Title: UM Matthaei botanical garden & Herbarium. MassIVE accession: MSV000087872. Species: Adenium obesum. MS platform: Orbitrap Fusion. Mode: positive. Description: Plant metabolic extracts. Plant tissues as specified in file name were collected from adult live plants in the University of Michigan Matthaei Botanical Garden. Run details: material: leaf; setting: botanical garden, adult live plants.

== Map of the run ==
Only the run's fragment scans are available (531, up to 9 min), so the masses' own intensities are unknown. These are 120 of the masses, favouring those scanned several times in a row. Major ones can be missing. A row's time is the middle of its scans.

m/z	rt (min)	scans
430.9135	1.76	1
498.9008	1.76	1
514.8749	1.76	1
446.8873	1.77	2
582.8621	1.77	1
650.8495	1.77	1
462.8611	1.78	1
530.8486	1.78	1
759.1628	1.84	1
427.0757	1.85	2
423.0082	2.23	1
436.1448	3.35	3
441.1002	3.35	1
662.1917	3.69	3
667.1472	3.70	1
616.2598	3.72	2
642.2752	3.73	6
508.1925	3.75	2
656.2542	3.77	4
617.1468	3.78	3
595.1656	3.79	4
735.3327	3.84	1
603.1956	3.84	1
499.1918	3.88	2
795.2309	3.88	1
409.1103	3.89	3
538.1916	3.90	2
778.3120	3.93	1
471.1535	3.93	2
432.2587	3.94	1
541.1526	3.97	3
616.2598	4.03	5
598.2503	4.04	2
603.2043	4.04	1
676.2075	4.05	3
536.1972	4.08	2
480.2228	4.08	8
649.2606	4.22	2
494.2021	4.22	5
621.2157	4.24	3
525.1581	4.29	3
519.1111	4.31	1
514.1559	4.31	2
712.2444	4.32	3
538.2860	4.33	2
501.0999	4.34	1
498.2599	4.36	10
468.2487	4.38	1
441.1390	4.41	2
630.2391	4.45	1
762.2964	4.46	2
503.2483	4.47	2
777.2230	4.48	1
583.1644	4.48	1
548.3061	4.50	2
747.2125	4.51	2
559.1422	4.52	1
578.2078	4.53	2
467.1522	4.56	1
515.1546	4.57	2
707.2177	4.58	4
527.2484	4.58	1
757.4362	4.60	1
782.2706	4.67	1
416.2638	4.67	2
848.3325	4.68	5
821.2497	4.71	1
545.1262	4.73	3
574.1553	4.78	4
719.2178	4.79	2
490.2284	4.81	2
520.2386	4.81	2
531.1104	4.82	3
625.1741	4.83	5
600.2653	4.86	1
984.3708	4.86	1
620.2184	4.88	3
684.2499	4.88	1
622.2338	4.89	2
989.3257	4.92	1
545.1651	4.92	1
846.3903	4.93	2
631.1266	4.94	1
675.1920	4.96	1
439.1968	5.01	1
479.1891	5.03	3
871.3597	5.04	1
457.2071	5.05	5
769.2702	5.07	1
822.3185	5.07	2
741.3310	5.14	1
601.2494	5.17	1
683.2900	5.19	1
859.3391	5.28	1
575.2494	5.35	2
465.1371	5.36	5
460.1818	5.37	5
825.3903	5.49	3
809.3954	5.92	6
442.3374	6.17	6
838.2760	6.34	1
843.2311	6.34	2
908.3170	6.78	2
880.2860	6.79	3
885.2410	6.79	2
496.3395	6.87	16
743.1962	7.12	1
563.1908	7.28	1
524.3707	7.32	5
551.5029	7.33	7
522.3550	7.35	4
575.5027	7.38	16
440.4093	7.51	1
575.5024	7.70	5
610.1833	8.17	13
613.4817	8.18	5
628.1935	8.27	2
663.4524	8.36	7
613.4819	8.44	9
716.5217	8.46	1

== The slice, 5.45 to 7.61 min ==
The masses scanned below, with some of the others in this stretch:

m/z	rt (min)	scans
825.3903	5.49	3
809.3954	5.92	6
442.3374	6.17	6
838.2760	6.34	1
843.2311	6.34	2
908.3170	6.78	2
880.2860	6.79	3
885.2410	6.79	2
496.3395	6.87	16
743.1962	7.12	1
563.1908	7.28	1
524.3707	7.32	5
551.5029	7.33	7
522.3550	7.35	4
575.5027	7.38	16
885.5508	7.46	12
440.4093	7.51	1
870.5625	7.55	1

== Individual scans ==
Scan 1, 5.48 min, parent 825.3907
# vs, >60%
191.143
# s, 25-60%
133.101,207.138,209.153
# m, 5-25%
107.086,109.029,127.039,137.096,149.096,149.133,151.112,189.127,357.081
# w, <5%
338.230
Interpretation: Small ions: 151.112 C10H15O+, 149.133 C11H17+, 149.096 C10H13O+, 133.101 C10H13+, 109.029 C6H5O2+, 107.086 C8H11+. No confident formula. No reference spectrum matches.

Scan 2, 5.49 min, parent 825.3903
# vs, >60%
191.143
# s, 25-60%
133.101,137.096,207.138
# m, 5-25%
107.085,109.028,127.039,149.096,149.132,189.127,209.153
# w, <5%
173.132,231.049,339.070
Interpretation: Small ions: 149.132 C11H17+, 133.101 C10H13+, 107.085 C8H11+. No confident formula. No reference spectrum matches.

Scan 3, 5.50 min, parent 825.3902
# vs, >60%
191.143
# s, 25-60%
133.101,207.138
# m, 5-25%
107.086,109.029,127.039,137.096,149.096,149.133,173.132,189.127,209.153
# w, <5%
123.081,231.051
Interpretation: Small ions: 173.132 C13H17+, 149.133 C11H17+, 133.101 C10H13+, 127.039 C6H7O3+, 109.029 C6H5O2+, 107.086 C8H11+. No confident formula. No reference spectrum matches.

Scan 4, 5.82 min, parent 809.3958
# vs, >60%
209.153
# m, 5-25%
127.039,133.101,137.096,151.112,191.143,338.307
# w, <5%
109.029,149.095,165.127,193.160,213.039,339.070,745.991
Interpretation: Ion formula probably C41H61O16+. A better scan would help confirm this. (p = 0.74).
Peak assignments:
- 109.029 = C6H5O2+
- 127.039 = C6H7O3+
- 133.101 = C10H13+
- 137.096 = C9H13O+
- 151.112 = C10H15O+
- 165.127 = C11H17O+
- 191.143 = C13H19O+
- 193.160 = C13H21O+
- 209.153 = C13H21O2+
- 213.039 = C9H9O6+

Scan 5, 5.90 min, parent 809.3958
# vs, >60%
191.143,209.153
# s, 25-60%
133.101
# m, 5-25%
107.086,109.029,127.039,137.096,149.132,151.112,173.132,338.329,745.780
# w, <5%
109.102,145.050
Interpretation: Ion formula probably C41H61O16+. A better scan would help confirm this. (p = 0.74).
Peak assignments:
- 107.086 = C8H11+
- 109.029 = C6H5O2+
- 109.102 = C8H13+
- 127.039 = C6H7O3+
- 133.101 = C10H13+
- 137.096 = C9H13O+
- 145.050 = C6H9O4+
- 149.132 = C11H17+
- 151.112 = C10H15O+
- 173.132 = C13H17+
- 191.143 = C13H19O+
- 209.153 = C13H21O2+

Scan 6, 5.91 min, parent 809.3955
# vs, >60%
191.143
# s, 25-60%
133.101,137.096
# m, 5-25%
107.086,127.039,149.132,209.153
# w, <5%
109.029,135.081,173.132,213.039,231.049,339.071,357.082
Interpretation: Ion formula probably C41H61O16+. A better scan would help confirm this. (p = 0.75).
Peak assignments:
- 107.086 = C8H11+
- 109.029 = C6H5O2+
- 127.039 = C6H7O3+
- 133.101 = C10H13+
- 135.081 = C9H11O+
- 137.096 = C9H13O+
- 149.132 = C11H17+
- 173.132 = C13H17+
- 191.143 = C13H19O+
- 209.153 = C13H21O2+
- 231.049 = C9H11O7+

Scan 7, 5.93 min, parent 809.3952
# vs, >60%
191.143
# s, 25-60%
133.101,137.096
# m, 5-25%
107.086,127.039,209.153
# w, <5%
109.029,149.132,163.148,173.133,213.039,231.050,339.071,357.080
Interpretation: Ion formula probably C41H61O16+. A better scan would help confirm this. (p = 0.75).
Peak assignments:
- 107.086 = C8H11+
- 127.039 = C6H7O3+
- 133.101 = C10H13+
- 137.096 = C9H13O+
- 149.132 = C11H17+
- 173.133 = C13H17+
- 191.143 = C13H19O+
- 209.153 = C13H21O2+

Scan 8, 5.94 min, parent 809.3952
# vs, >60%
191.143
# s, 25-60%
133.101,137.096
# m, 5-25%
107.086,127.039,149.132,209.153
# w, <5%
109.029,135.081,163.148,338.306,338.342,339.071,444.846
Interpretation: Ion formula probably C41H61O16+. A better scan would help confirm this. (p = 0.76).
Peak assignments:
- 107.086 = C8H11+
- 127.039 = C6H7O3+
- 133.101 = C10H13+
- 135.081 = C9H11O+
- 137.096 = C9H13O+
- 149.132 = C11H17+
- 191.143 = C13H19O+
- 209.153 = C13H21O2+

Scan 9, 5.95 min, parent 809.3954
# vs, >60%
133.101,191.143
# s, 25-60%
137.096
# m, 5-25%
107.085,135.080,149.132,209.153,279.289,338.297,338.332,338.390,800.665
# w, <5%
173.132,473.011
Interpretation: Ion formula probably C41H61O16+. A better scan would help confirm this. (p = 0.76).
Peak assignments:
- 107.085 = C8H11+
- 133.101 = C10H13+
- 135.080 = C9H11O+
- 137.096 = C9H13O+
- 149.132 = C11H17+
- 173.132 = C13H17+
- 191.143 = C13H19O+
- 209.153 = C13H21O2+

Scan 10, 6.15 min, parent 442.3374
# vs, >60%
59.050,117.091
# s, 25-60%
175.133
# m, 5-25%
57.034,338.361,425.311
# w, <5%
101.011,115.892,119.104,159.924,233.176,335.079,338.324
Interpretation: [M+NH4]+ of C21H44O8, probably PPG (7), CC(O)COC(C)COC(C)COC(C)COC(C)COC(C)COC(C)CO. (p = 0.85). Class: Organooxygen compounds.
Peak assignments:
- 57.034 = C3H5O+
- 59.050 = C3H7O+
- 117.091 = C6H13O2+
- 175.133 = C9H19O3+
- 233.176 = C12H25O4+
- 425.311 = C21H45O8+ (loss of NH3)
Chance of each structure for C21H44O8 [M+NH4]+:
- PPG (7), CC(O)COC(C)COC(C)COC(C)COC(C)COC(C)COC(C)CO (0.85)
- CC(O)COCC(C)OCC(C)OCC(C)OCC(C)OCC(C)OCC(C)O (0.03)
- none of these (0.12)

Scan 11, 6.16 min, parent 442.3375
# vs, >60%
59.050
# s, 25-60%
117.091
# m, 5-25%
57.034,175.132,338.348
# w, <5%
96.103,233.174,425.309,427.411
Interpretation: [M+NH4]+ of C21H44O8, probably PPG (7), CC(O)COC(C)COC(C)COC(C)COC(C)COC(C)COC(C)CO. (p = 0.86). Class: Organooxygen compounds.
Peak assignments:
- 57.034 = C3H5O+
- 59.050 = C3H7O+
- 117.091 = C6H13O2+
- 175.132 = C9H19O3+
- 233.174 = C12H25O4+
Chance of each structure for C21H44O8 [M+NH4]+:
- PPG (7), CC(O)COC(C)COC(C)COC(C)COC(C)COC(C)COC(C)CO (0.86)
- CC(O)COCC(C)OCC(C)OCC(C)OCC(C)OCC(C)OCC(C)O (0.03)
- none of these (0.11)

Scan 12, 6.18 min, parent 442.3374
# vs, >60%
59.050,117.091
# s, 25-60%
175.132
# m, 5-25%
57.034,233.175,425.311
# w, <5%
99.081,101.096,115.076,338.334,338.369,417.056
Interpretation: [M+NH4]+ of C21H44O8, probably PPG (7), CC(O)COC(C)COC(C)COC(C)COC(C)COC(C)COC(C)CO. (p = 0.86). Class: Organooxygen compounds.
Peak assignments:
- 57.034 = C3H5O+
- 59.050 = C3H7O+
- 99.081 = C6H11O+
- 115.076 = C6H11O2+
- 117.091 = C6H13O2+
- 175.132 = C9H19O3+
- 233.175 = C12H25O4+
- 425.311 = C21H45O8+ (loss of NH3)
Chance of each structure for C21H44O8 [M+NH4]+:
- PPG (7), CC(O)COC(C)COC(C)COC(C)COC(C)COC(C)COC(C)CO (0.86)
- CC(O)COCC(C)OCC(C)OCC(C)OCC(C)OCC(C)OCC(C)O (0.03)
- none of these (0.11)

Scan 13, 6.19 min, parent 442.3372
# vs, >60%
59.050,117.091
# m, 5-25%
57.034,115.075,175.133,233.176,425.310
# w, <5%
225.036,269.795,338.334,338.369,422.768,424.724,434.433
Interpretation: [M+NH4]+ of C21H44O8, probably PPG (7), CC(O)COC(C)COC(C)COC(C)COC(C)COC(C)COC(C)CO. (p = 0.85). Class: Organooxygen compounds.
Peak assignments:
- 57.034 = C3H5O+
- 59.050 = C3H7O+
- 115.075 = C6H11O2+
- 117.091 = C6H13O2+
- 175.133 = C9H19O3+
- 233.176 = C12H25O4+
- 425.310 = C21H45O8+ (loss of NH3)
Chance of each structure for C21H44O8 [M+NH4]+:
- PPG (7), CC(O)COC(C)COC(C)COC(C)COC(C)COC(C)COC(C)CO (0.85)
- CC(O)COCC(C)OCC(C)OCC(C)OCC(C)OCC(C)OCC(C)O (0.03)
- none of these (0.12)

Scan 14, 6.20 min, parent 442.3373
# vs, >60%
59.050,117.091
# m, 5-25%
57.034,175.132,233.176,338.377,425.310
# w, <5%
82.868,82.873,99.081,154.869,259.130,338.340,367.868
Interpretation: [M+NH4]+ of C21H44O8, probably PPG (7), CC(O)COC(C)COC(C)COC(C)COC(C)COC(C)COC(C)CO. (p = 0.85). Class: Organooxygen compounds.
Peak assignments:
- 57.034 = C3H5O+
- 59.050 = C3H7O+
- 99.081 = C6H11O+
- 117.091 = C6H13O2+
- 175.132 = C9H19O3+
- 425.310 = C21H45O8+ (loss of NH3)
Chance of each structure for C21H44O8 [M+NH4]+:
- PPG (7), CC(O)COC(C)COC(C)COC(C)COC(C)COC(C)COC(C)CO (0.85)
- CC(O)COCC(C)OCC(C)OCC(C)OCC(C)OCC(C)OCC(C)O (0.03)
- none of these (0.12)

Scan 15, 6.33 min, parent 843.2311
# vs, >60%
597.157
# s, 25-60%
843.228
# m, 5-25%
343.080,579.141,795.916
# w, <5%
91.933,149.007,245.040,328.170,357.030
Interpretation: Tentatively COc1cc(C=CC(=O)OCC2OC(COC(C)=O)(OC3OC(COC(C)=O)C(O)C(O)C3O)C(OC(=O)C=Cc3ccc(O)c(OC)c3)C2OC(C)=O)ccc1O or a related isomer (C38H44O20, [M+Na]+). (p = 0.51).
Peak assignments:
- 597.157 = C28H30NaO13+
- 843.228 = C38H44NaO20+ (precursor)

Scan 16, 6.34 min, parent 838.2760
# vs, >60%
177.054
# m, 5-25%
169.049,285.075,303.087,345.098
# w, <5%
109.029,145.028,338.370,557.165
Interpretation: Elutes with scan 15, and together they fit one molecule, C38H44O20, as [M+Na]+ there and [M+NH4]+ here. Going by this scan only: [M+NH4]+ of C38H44O20: Smiglaside C (Not validated), COc1cc(C=CC(=O)OCC2OC(CO)(OC3OC(COC(C)=O)C(OC(C)=O)C(O)C3OC(C)=O)C(OC(=O)C=Cc3ccc(O)c(OC)c3)C2O)ccc1O, or an isomer much like it. (p = 0.93). Class: Carboxylic acids and derivatives.
Peak assignments:
- 109.029 = C6H5O2+
- 169.049 = C8H9O4+
- 177.054 = C10H9O3+
- 285.075 = C16H13O5+
- 303.087 = C16H15O6+
- 345.098 = C18H17O7+
Chance of each structure for C38H44O20 [M+NH4]+:
- Smiglaside C (Not validated), COc1cc(C=CC(=O)OCC2OC(CO)(OC3OC(COC(C)=O)C(OC(C)=O)C(O)C3OC(C)=O)C(OC(=O)C=Cc3ccc(O)c(OC)c3)C2O)ccc1O (0.34)
- COc1cc(C=CC(=O)OCC2OC(COC(C)=O)(OC3OC(COC(C)=O)C(O)C(O)C3O)C(OC(=O)C=Cc3ccc(O)c(OC)c3)C2OC(C)=O)ccc1O (0.03)
- none of these (0.63)

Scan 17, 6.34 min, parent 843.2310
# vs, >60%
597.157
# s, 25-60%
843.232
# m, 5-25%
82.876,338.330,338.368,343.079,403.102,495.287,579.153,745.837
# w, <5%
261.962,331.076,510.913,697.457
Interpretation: Appears at about the same time as scan 16, and the two masses fit one molecule, C38H44O20, as [M+NH4]+ there and [M+Na]+ here. The ion is then C38H44NaO20+.
Peak assignments:
- 343.079 = C16H16NaO7+
- 597.157 = C28H30NaO13+
- 843.232 = C38H44NaO20+ (precursor)
Chance of each structure for C38H44O20 [M+Na]+:
- COc1cc(C=CC(=O)OCC2OC(COC(C)=O)(OC3OC(COC(C)=O)C(O)C(O)C3OC(C)=O)C(OC(=O)C=Cc3ccc(O)c(OC)c3)C2O)ccc1O (0.13)
- none of these (0.87)

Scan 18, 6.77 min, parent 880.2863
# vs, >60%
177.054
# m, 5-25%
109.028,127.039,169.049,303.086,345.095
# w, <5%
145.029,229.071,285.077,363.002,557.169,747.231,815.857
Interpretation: Tentatively COc1cc(C=CC(=O)OCC2OC(COC(C)=O)(OC3OC(COC(C)=O)C(O)C(OC(C)=O)C3OC(C)=O)C(OC(=O)C=Cc3ccc(O)c(OC)c3)C2O)ccc1O or a related isomer (C40H46O21, [M+NH4]+). (p = 0.53). Class: Carboxylic acids and derivatives.
Peak assignments:
- 109.028 = C6H5O2+
- 127.039 = C6H7O3+
- 169.049 = C8H9O4+
- 177.054 = C10H9O3+
- 285.077 = C16H13O5+
- 303.086 = C16H15O6+

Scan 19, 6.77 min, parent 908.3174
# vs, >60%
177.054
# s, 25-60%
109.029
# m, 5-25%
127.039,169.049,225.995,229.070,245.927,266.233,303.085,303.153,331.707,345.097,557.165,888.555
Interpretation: C42H54NO21+; most likely C42H50O21 as [M+NH4]+. No structure assigned. (p = 0.88). Class: Carboxylic acids and derivatives.
Peak assignments:
- 109.029 = C6H5O2+
- 127.039 = C6H7O3+
- 169.049 = C8H9O4+
- 177.054 = C10H9O3+
- 229.070 = C10H13O6+
- 303.085 = C16H15O6+
- 345.097 = C18H17O7+
- 557.165 = C28H29O12+

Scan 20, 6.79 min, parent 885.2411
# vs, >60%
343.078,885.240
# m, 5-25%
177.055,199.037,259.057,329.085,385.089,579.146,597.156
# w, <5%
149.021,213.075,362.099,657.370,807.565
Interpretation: Comes out with scan 18, and the two masses fit one molecule, C40H46O21, as [M+NH4]+ there and [M+Na]+ here. From this scan alone: [M+Na]+ of C40H46O21: COc1cc(C=CC(=O)OCC2OC(COC(C)=O)(OC3OC(COC(C)=O)C(OC(C)=O)C(O)C3OC(C)=O)C(OC(=O)C=Cc3ccc(O)c(OC)c3)C2O)ccc1O, or an isomer much like it. (p = 0.95). Class: Carboxylic acids and derivatives.
Peak assignments:
- 149.021 = C6H6NaO3+
- 177.055 = C10H9O3+
- 199.037 = C10H8NaO3+
- 213.075 = C10H13O5+
- 259.057 = C12H12NaO5+
- 329.085 = C12H18NaO9+
- 343.078 = C16H16NaO7+
- 385.089 = C18H18NaO8+
- 579.146 = C28H28NaO12+
- 597.156 = C28H30NaO13+
- 885.240 = C40H46NaO21+ (precursor)
Chance of each structure for C40H46O21 [M+Na]+:
- COc1cc(C=CC(=O)OCC2OC(COC(C)=O)(OC3OC(COC(C)=O)C(OC(C)=O)C(O)C3OC(C)=O)C(OC(=O)C=Cc3ccc(O)c(OC)c3)C2O)ccc1O (0.17)
- COc1cc(C=CC(=O)OCC2OC(COC(C)=O)(OC3OC(COC(C)=O)C(O)C(OC(C)=O)C3OC(C)=O)C(OC(=O)C=Cc3ccc(O)c(OC)c3)C2O)ccc1O (0.10)
- COc1cc(C=CC(=O)OCC2OC(COC(C)=O)(OC3OC(COC(C)=O)C(OC(C)=O)C(OC(C)=O)C3O)C(OC(=O)C=Cc3ccc(O)c(OC)c3)C2O)ccc1O (0.06)
- COc1cc(C=CC(=O)OCC2OC(CO)(OC3OC(COC(C)=O)C(OC(C)=O)C(O)C3OC(C)=O)C(OC(=O)C=Cc3ccc(OC(C)=O)c(OC)c3)C2O)ccc1O (in silico) (0.04)
- none of these (0.63)

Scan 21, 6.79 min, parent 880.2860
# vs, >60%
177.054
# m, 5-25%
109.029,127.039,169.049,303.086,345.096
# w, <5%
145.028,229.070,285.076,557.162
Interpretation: Appears at about the same time as scan 20, and together they fit one molecule, C40H46O21, as [M+Na]+ there and [M+NH4]+ here. From this scan alone: Tentatively COc1cc(C=CC(=O)OCC2OC(COC(C)=O)(OC3OC(COC(C)=O)C(O)C(OC(C)=O)C3OC(C)=O)C(OC(=O)C=Cc3ccc(O)c(OC)c3)C2O)ccc1O or a related isomer (C40H46O21, [M+NH4]+). (p = 0.53). Class: Carboxylic acids and derivatives.
Peak assignments:
- 109.029 = C6H5O2+
- 127.039 = C6H7O3+
- 169.049 = C8H9O4+
- 177.054 = C10H9O3+
- 285.076 = C16H13O5+
- 303.086 = C16H15O6+
- 345.096 = C18H17O7+

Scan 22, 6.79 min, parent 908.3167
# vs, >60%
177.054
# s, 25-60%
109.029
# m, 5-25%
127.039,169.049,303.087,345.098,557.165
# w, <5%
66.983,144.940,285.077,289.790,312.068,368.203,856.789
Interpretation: C42H54NO21+; most likely C42H50O21 as [M+NH4]+. No structure assigned. (p = 0.90). Class: Carboxylic acids and derivatives.
Peak assignments:
- 109.029 = C6H5O2+
- 127.039 = C6H7O3+
- 169.049 = C8H9O4+
- 177.054 = C10H9O3+
- 285.077 = C16H13O5+
- 303.087 = C16H15O6+
- 345.098 = C18H17O7+
- 557.165 = C28H29O12+

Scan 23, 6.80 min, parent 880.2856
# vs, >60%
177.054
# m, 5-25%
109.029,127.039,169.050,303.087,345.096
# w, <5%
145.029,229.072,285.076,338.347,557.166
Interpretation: Elutes with scan 20, and together they fit one molecule, C40H46O21, as [M+Na]+ there and [M+NH4]+ here. From this scan alone: Tentatively COc1cc(C=CC(=O)OCC2OC(COC(C)=O)(OC3OC(COC(C)=O)C(O)C(OC(C)=O)C3OC(C)=O)C(OC(=O)C=Cc3ccc(O)c(OC)c3)C2O)ccc1O or a related isomer (C40H46O21, [M+NH4]+). (p = 0.53). Class: Carboxylic acids and derivatives.
Peak assignments:
- 109.029 = C6H5O2+
- 127.039 = C6H7O3+
- 169.050 = C8H9O4+
- 177.054 = C10H9O3+
- 303.087 = C16H15O6+
- 345.096 = C18H17O7+
- 557.166 = C28H29O12+

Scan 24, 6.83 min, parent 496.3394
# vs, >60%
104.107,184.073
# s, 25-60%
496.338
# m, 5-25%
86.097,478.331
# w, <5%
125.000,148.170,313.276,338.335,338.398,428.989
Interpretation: Fragments are those of a lysophosphatidylcholine. Mass fits LPC 16:0, C24H50NO7P, as [M+H]+.
Peak assignments:
- 86.097 = C5H12N+
- 104.107 = C5H14NO+
- 184.073 = C5H15NO4P+
- 478.331 = C24H49NO6P+ (loss of H2O)
- 496.338 = C24H51NO7P+ (precursor)

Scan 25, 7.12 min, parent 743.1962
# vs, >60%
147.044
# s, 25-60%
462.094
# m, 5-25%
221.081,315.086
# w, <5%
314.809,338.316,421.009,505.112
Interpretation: Ion formula probably C39H35O15+. (p = 0.58).
Peak assignments:
- 147.044 = C9H7O2+
- 221.081 = C12H13O4+
- 315.086 = C17H15O6+
- 462.094 = C25H18O9+•

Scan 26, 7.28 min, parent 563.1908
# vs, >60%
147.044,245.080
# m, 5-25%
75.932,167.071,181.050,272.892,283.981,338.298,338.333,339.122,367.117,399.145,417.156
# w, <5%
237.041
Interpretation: Ion formula C31H31O10+; adduct and structure open. (p = 0.95).
Peak assignments:
- 147.044 = C9H7O2+
- 167.071 = C9H11O3+
- 181.050 = C9H9O4+
- 237.041 = C11H9O6+
- 245.080 = C14H13O4+
- 339.122 = C20H19O5+
- 367.117 = C21H19O6+ (loss of C10H12O4)
- 399.145 = C22H23O7+ (loss of C9H8O3)
- 417.156 = C22H25O8+ (loss of C9H6O2)
Chance of each structure for C31H30O10 [M+H]+:
- COC(=O)C=Cc1cc(OC)c2c(c1)C(COC(=O)C=Cc1ccc(O)cc1)C(c1cc(OC)c(O)c(OC)c1)O2 (in silico) (0.08)
- COc1cc(C=C(C=O)C(=Cc2cc(OC)c(O)c(OC)c2)COC(=O)C=Cc2ccc(O)cc2)cc(OC)c1O (in silico) (0.06)
- none of these (0.86)

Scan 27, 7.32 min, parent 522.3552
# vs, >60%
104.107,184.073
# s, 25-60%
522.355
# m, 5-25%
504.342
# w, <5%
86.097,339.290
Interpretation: Fragments are those of a lysophosphatidylcholine. Mass fits LPC 18:1, C26H52NO7P, as [M+H]+. Double-bond position and branching are not determined.
Peak assignments:
- 86.097 = C5H12N+
- 104.107 = C5H14NO+
- 184.073 = C5H15NO4P+
- 522.355 = C26H53NO7P+ (precursor)

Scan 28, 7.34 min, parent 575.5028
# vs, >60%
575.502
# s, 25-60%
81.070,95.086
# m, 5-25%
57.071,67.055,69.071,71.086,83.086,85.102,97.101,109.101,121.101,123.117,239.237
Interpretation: C37H67O4+; most likely C37H68O5 as [M+H-H2O]+. No structure assigned. (p = 0.86). Class: Glycerolipids.
Peak assignments:
- 57.071 = C4H9+
- 67.055 = C5H7+
- 69.071 = C5H9+
- 71.086 = C5H11+
- 81.070 = C6H9+
- 83.086 = C6H11+
- 85.102 = C6H13+
- 95.086 = C7H11+
- 97.101 = C7H13+
- 109.101 = C8H13+
- 121.101 = C9H13+
- 123.117 = C9H15+
- 239.237 = C16H31O+
- 575.502 = C37H67O4+ (precursor)

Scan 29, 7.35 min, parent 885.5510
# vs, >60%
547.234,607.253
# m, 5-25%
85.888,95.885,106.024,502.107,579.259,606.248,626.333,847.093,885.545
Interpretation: Tentatively Pheophytin-b, C=Cc1c(C)c2cc3nc(c4c5[nH]c(cc6nc(cc1[nH]2)C(C=O)=C6CC)c(C)c5C(=O)C4C(=O)OC)C(CCC(=O)OCC=C(C)CCCC(C)CCCC(C)CCCC(C)C)C3C or a related isomer (C55H72N4O6, [M+H]+). (p = 0.65). Class: Tetrapyrroles and derivatives.
Peak assignments:
- 547.234 = C33H31N4O4+
- 579.259 = C34H35N4O5+
- 606.248 = C35H34N4O6+•
- 607.253 = C35H35N4O6+
- 885.545 = C55H73N4O6+ (precursor)

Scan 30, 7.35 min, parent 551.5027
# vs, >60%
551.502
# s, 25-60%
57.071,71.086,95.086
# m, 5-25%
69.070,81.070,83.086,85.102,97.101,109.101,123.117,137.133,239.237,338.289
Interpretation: Ion formula probably C35H67O4+.
Peak assignments:
- 57.071 = C4H9+
- 69.070 = C5H9+
- 71.086 = C5H11+
- 81.070 = C6H9+
- 83.086 = C6H11+
- 85.102 = C6H13+
- 95.086 = C7H11+
- 97.101 = C7H13+
- 109.101 = C8H13+
- 123.117 = C9H15+
- 137.133 = C10H17+
- 239.237 = C16H31O+
- 551.502 = C35H67O4+ (precursor)

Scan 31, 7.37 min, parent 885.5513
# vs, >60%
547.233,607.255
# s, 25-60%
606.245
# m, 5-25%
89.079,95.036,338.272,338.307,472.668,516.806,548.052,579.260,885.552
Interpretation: Tentatively Pheophytin-b, C=Cc1c(C)c2cc3nc(c4c5[nH]c(cc6nc(cc1[nH]2)C(C=O)=C6CC)c(C)c5C(=O)C4C(=O)OC)C(CCC(=O)OCC=C(C)CCCC(C)CCCC(C)CCCC(C)C)C3C or a related isomer (C55H72N4O6, [M+H]+). (p = 0.65). Class: Tetrapyrroles and derivatives.
Peak assignments:
- 338.307 = C21H40NO2+
- 547.233 = C33H31N4O4+
- 579.260 = C34H35N4O5+
- 607.255 = C35H35N4O6+
- 885.552 = C55H73N4O6+ (precursor)

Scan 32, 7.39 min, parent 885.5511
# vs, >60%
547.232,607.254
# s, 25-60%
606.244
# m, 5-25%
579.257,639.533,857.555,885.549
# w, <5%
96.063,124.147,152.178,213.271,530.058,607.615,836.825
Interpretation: Tentatively Pheophytin-b, C=Cc1c(C)c2cc3nc(c4c5[nH]c(cc6nc(cc1[nH]2)C(C=O)=C6CC)c(C)c5C(=O)C4C(=O)OC)C(CCC(=O)OCC=C(C)CCCC(C)CCCC(C)CCCC(C)C)C3C or a related isomer (C55H72N4O6, [M+H]+). (p = 0.65). Class: Tetrapyrroles and derivatives.
Peak assignments:
- 547.232 = C33H31N4O4+
- 607.254 = C35H35N4O6+
- 857.555 = C54H73N4O5+ (loss of CO)
- 885.549 = C55H73N4O6+ (precursor)

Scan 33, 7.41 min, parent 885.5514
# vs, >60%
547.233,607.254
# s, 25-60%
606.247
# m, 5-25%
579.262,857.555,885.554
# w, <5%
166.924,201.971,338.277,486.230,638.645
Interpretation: Tentatively Pheophytin-b, C=Cc1c(C)c2cc3nc(c4c5[nH]c(cc6nc(cc1[nH]2)C(C=O)=C6CC)c(C)c5C(=O)C4C(=O)OC)C(CCC(=O)OCC=C(C)CCCC(C)CCCC(C)CCCC(C)C)C3C or a related isomer (C55H72N4O6, [M+H]+). (p = 0.66). Class: Tetrapyrroles and derivatives.
Peak assignments:
- 547.233 = C33H31N4O4+
- 579.262 = C34H35N4O5+
- 606.247 = C35H34N4O6+•
- 607.254 = C35H35N4O6+
- 857.555 = C54H73N4O5+ (loss of CO)
- 885.554 = C55H73N4O6+ (precursor)

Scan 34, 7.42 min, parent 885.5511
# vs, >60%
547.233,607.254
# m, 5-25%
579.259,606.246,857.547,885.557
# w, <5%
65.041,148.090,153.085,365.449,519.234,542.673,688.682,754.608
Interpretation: Tentatively Pheophytin-b, C=Cc1c(C)c2cc3nc(c4c5[nH]c(cc6nc(cc1[nH]2)C(C=O)=C6CC)c(C)c5C(=O)C4C(=O)OC)C(CCC(=O)OCC=C(C)CCCC(C)CCCC(C)CCCC(C)C)C3C or a related isomer (C55H72N4O6, [M+H]+). (p = 0.66).
Peak assignments:
- 547.233 = C33H31N4O4+
- 579.259 = C34H35N4O5+
- 606.246 = C35H34N4O6+•
- 607.254 = C35H35N4O6+
- 885.557 = C55H73N4O6+ (precursor)

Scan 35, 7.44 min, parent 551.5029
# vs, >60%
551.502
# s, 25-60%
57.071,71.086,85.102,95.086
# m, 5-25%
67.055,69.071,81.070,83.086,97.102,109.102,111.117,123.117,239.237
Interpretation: Ion formula probably C35H67O4+.
Peak assignments:
- 57.071 = C4H9+
- 67.055 = C5H7+
- 69.071 = C5H9+
- 71.086 = C5H11+
- 81.070 = C6H9+
- 83.086 = C6H11+
- 85.102 = C6H13+
- 95.086 = C7H11+
- 97.102 = C7H13+
- 109.102 = C8H13+
- 111.117 = C8H15+
- 123.117 = C9H15+
- 239.237 = C16H31O+
- 551.502 = C35H67O4+ (precursor)

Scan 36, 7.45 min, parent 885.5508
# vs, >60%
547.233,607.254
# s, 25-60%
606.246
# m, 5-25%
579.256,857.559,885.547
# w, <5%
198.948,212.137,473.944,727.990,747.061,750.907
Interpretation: Tentatively Pheophytin-b, C=Cc1c(C)c2cc3nc(c4c5[nH]c(cc6nc(cc1[nH]2)C(C=O)=C6CC)c(C)c5C(=O)C4C(=O)OC)C(CCC(=O)OCC=C(C)CCCC(C)CCCC(C)CCCC(C)C)C3C or a related isomer (C55H72N4O6, [M+H]+). (p = 0.66). Class: Tetrapyrroles and derivatives.
Peak assignments:
- 547.233 = C33H31N4O4+
- 606.246 = C35H34N4O6+•
- 607.254 = C35H35N4O6+
- 857.559 = C54H73N4O5+ (loss of CO)
- 885.547 = C55H73N4O6+ (precursor)

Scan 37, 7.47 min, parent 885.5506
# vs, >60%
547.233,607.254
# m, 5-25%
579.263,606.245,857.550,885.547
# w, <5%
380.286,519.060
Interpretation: Tentatively Pheophytin-b, C=Cc1c(C)c2cc3nc(c4c5[nH]c(cc6nc(cc1[nH]2)C(C=O)=C6CC)c(C)c5C(=O)C4C(=O)OC)C(CCC(=O)OCC=C(C)CCCC(C)CCCC(C)CCCC(C)C)C3C or a related isomer (C55H72N4O6, [M+H]+). (p = 0.66).
Peak assignments:
- 547.233 = C33H31N4O4+
- 579.263 = C34H35N4O5+
- 606.245 = C35H34N4O6+•
- 607.254 = C35H35N4O6+
- 885.547 = C55H73N4O6+ (precursor)

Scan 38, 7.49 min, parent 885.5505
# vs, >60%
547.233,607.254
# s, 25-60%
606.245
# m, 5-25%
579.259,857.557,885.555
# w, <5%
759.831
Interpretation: Tentatively Pheophytin-b, C=Cc1c(C)c2cc3nc(c4c5[nH]c(cc6nc(cc1[nH]2)C(C=O)=C6CC)c(C)c5C(=O)C4C(=O)OC)C(CCC(=O)OCC=C(C)CCCC(C)CCCC(C)CCCC(C)C)C3C or a related isomer (C55H72N4O6, [M+H]+). (p = 0.67).
Peak assignments:
- 547.233 = C33H31N4O4+
- 579.259 = C34H35N4O5+
- 606.245 = C35H34N4O6+•
- 607.254 = C35H35N4O6+
- 857.557 = C54H73N4O5+ (loss of CO)
- 885.555 = C55H73N4O6+ (precursor)

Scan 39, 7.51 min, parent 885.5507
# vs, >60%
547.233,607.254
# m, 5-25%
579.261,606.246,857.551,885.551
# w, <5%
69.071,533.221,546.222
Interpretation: Tentatively Pheophytin-b, C=Cc1c(C)c2cc3nc(c4c5[nH]c(cc6nc(cc1[nH]2)C(C=O)=C6CC)c(C)c5C(=O)C4C(=O)OC)C(CCC(=O)OCC=C(C)CCCC(C)CCCC(C)CCCC(C)C)C3C or a related isomer (C55H72N4O6, [M+H]+). (p = 0.67). Class: Tetrapyrroles and derivatives.
Peak assignments:
- 547.233 = C33H31N4O4+
- 579.261 = C34H35N4O5+
- 606.246 = C35H34N4O6+•
- 607.254 = C35H35N4O6+
- 885.551 = C55H73N4O6+ (precursor)

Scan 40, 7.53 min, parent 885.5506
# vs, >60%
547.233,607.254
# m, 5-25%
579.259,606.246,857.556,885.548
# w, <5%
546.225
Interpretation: Tentatively Pheophytin-b, C=Cc1c(C)c2cc3nc(c4c5[nH]c(cc6nc(cc1[nH]2)C(C=O)=C6CC)c(C)c5C(=O)C4C(=O)OC)C(CCC(=O)OCC=C(C)CCCC(C)CCCC(C)CCCC(C)C)C3C or a related isomer (C55H72N4O6, [M+H]+). (p = 0.67). Class: Tetrapyrroles and derivatives.
Peak assignments:
- 547.233 = C33H31N4O4+
- 579.259 = C34H35N4O5+
- 606.246 = C35H34N4O6+•
- 607.254 = C35H35N4O6+
- 857.556 = C54H73N4O5+ (loss of CO)
- 885.548 = C55H73N4O6+ (precursor)

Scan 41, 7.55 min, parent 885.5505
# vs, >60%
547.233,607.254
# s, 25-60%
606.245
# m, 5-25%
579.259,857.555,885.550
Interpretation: Tentatively Pheophytin-b, C=Cc1c(C)c2cc3nc(c4c5[nH]c(cc6nc(cc1[nH]2)C(C=O)=C6CC)c(C)c5C(=O)C4C(=O)OC)C(CCC(=O)OCC=C(C)CCCC(C)CCCC(C)CCCC(C)C)C3C or a related isomer (C55H72N4O6, [M+H]+). (p = 0.67). Class: Tetrapyrroles and derivatives.
Peak assignments:
- 547.233 = C33H31N4O4+
- 579.259 = C34H35N4O5+
- 606.245 = C35H34N4O6+•
- 607.254 = C35H35N4O6+
- 857.555 = C54H73N4O5+ (loss of CO)
- 885.550 = C55H73N4O6+ (precursor)

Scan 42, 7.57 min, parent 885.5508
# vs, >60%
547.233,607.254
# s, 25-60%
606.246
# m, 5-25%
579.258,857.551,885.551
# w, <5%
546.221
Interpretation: Tentatively Pheophytin-b, C=Cc1c(C)c2cc3nc(c4c5[nH]c(cc6nc(cc1[nH]2)C(C=O)=C6CC)c(C)c5C(=O)C4C(=O)OC)C(CCC(=O)OCC=C(C)CCCC(C)CCCC(C)CCCC(C)C)C3C or a related isomer (C55H72N4O6, [M+H]+). (p = 0.67). Class: Tetrapyrroles and derivatives.
Peak assignments:
- 547.233 = C33H31N4O4+
- 579.258 = C34H35N4O5+
- 606.246 = C35H34N4O6+•
- 607.254 = C35H35N4O6+
- 885.551 = C55H73N4O6+ (precursor)

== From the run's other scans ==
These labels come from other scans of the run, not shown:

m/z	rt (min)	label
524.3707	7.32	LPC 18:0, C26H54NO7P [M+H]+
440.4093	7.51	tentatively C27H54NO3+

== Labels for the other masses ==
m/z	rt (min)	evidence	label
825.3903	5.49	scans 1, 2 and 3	unknown
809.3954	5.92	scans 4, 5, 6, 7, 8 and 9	tentatively C41H61O16+
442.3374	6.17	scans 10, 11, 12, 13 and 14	likely PPG (7), C21H44O8 [M+NH4]+, usually a lab contaminant
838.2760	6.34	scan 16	Smiglaside C (Not validated) or an isomer, C38H44O20 [M+NH4]+
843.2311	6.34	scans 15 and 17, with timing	tentatively COc1cc(C=CC(=O)OCC2OC(COC(C)=O)(OC3OC(COC(C)=O)C(O)C(O)C3O)C(OC(=O)C=Cc3ccc(O)c(OC)c3)C2OC(C)=O)ccc1O or an isomer, C38H44O20 [M+Na]+, though it may just be [M+Na]+ of the molecule that gives 838.2760 (Smiglaside C (Not validated) or an isomer)
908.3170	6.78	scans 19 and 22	probably C42H50O21 [M+NH4]+
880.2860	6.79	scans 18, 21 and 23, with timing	tentatively COc1cc(C=CC(=O)OCC2OC(COC(C)=O)(OC3OC(COC(C)=O)C(O)C(OC(C)=O)C3OC(C)=O)C(OC(=O)C=Cc3ccc(O)c(OC)c3)C2O)ccc1O or an isomer, C40H46O21 [M+NH4]+, though it may just be [M+NH4]+ of the molecule that gives 885.2410 (C40H46O21)
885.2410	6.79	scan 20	COc1cc(C=CC(=O)OCC2OC(COC(C)=O)(OC3OC(COC(C)=O)C(OC(C)=O)C(O)C3OC(C)=O)C(OC(=O)C=Cc3ccc(O)c(OC)c3)C2O)ccc1O or an isomer, C40H46O21 [M+Na]+
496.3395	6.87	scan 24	LPC 16:0, C24H50NO7P [M+H]+
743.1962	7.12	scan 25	tentatively C39H35O15+
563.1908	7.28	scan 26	C31H31O10+
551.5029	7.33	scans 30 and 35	tentatively C35H67O4+
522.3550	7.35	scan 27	LPC 18:1, C26H52NO7P [M+H]+
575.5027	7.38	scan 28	probably C37H68O5 [M+H-H2O]+
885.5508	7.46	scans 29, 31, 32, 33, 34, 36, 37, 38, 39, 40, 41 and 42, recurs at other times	tentatively Pheophytin-b or an isomer, C55H72N4O6 [M+H]+ (perhaps background, or a peak's tail)
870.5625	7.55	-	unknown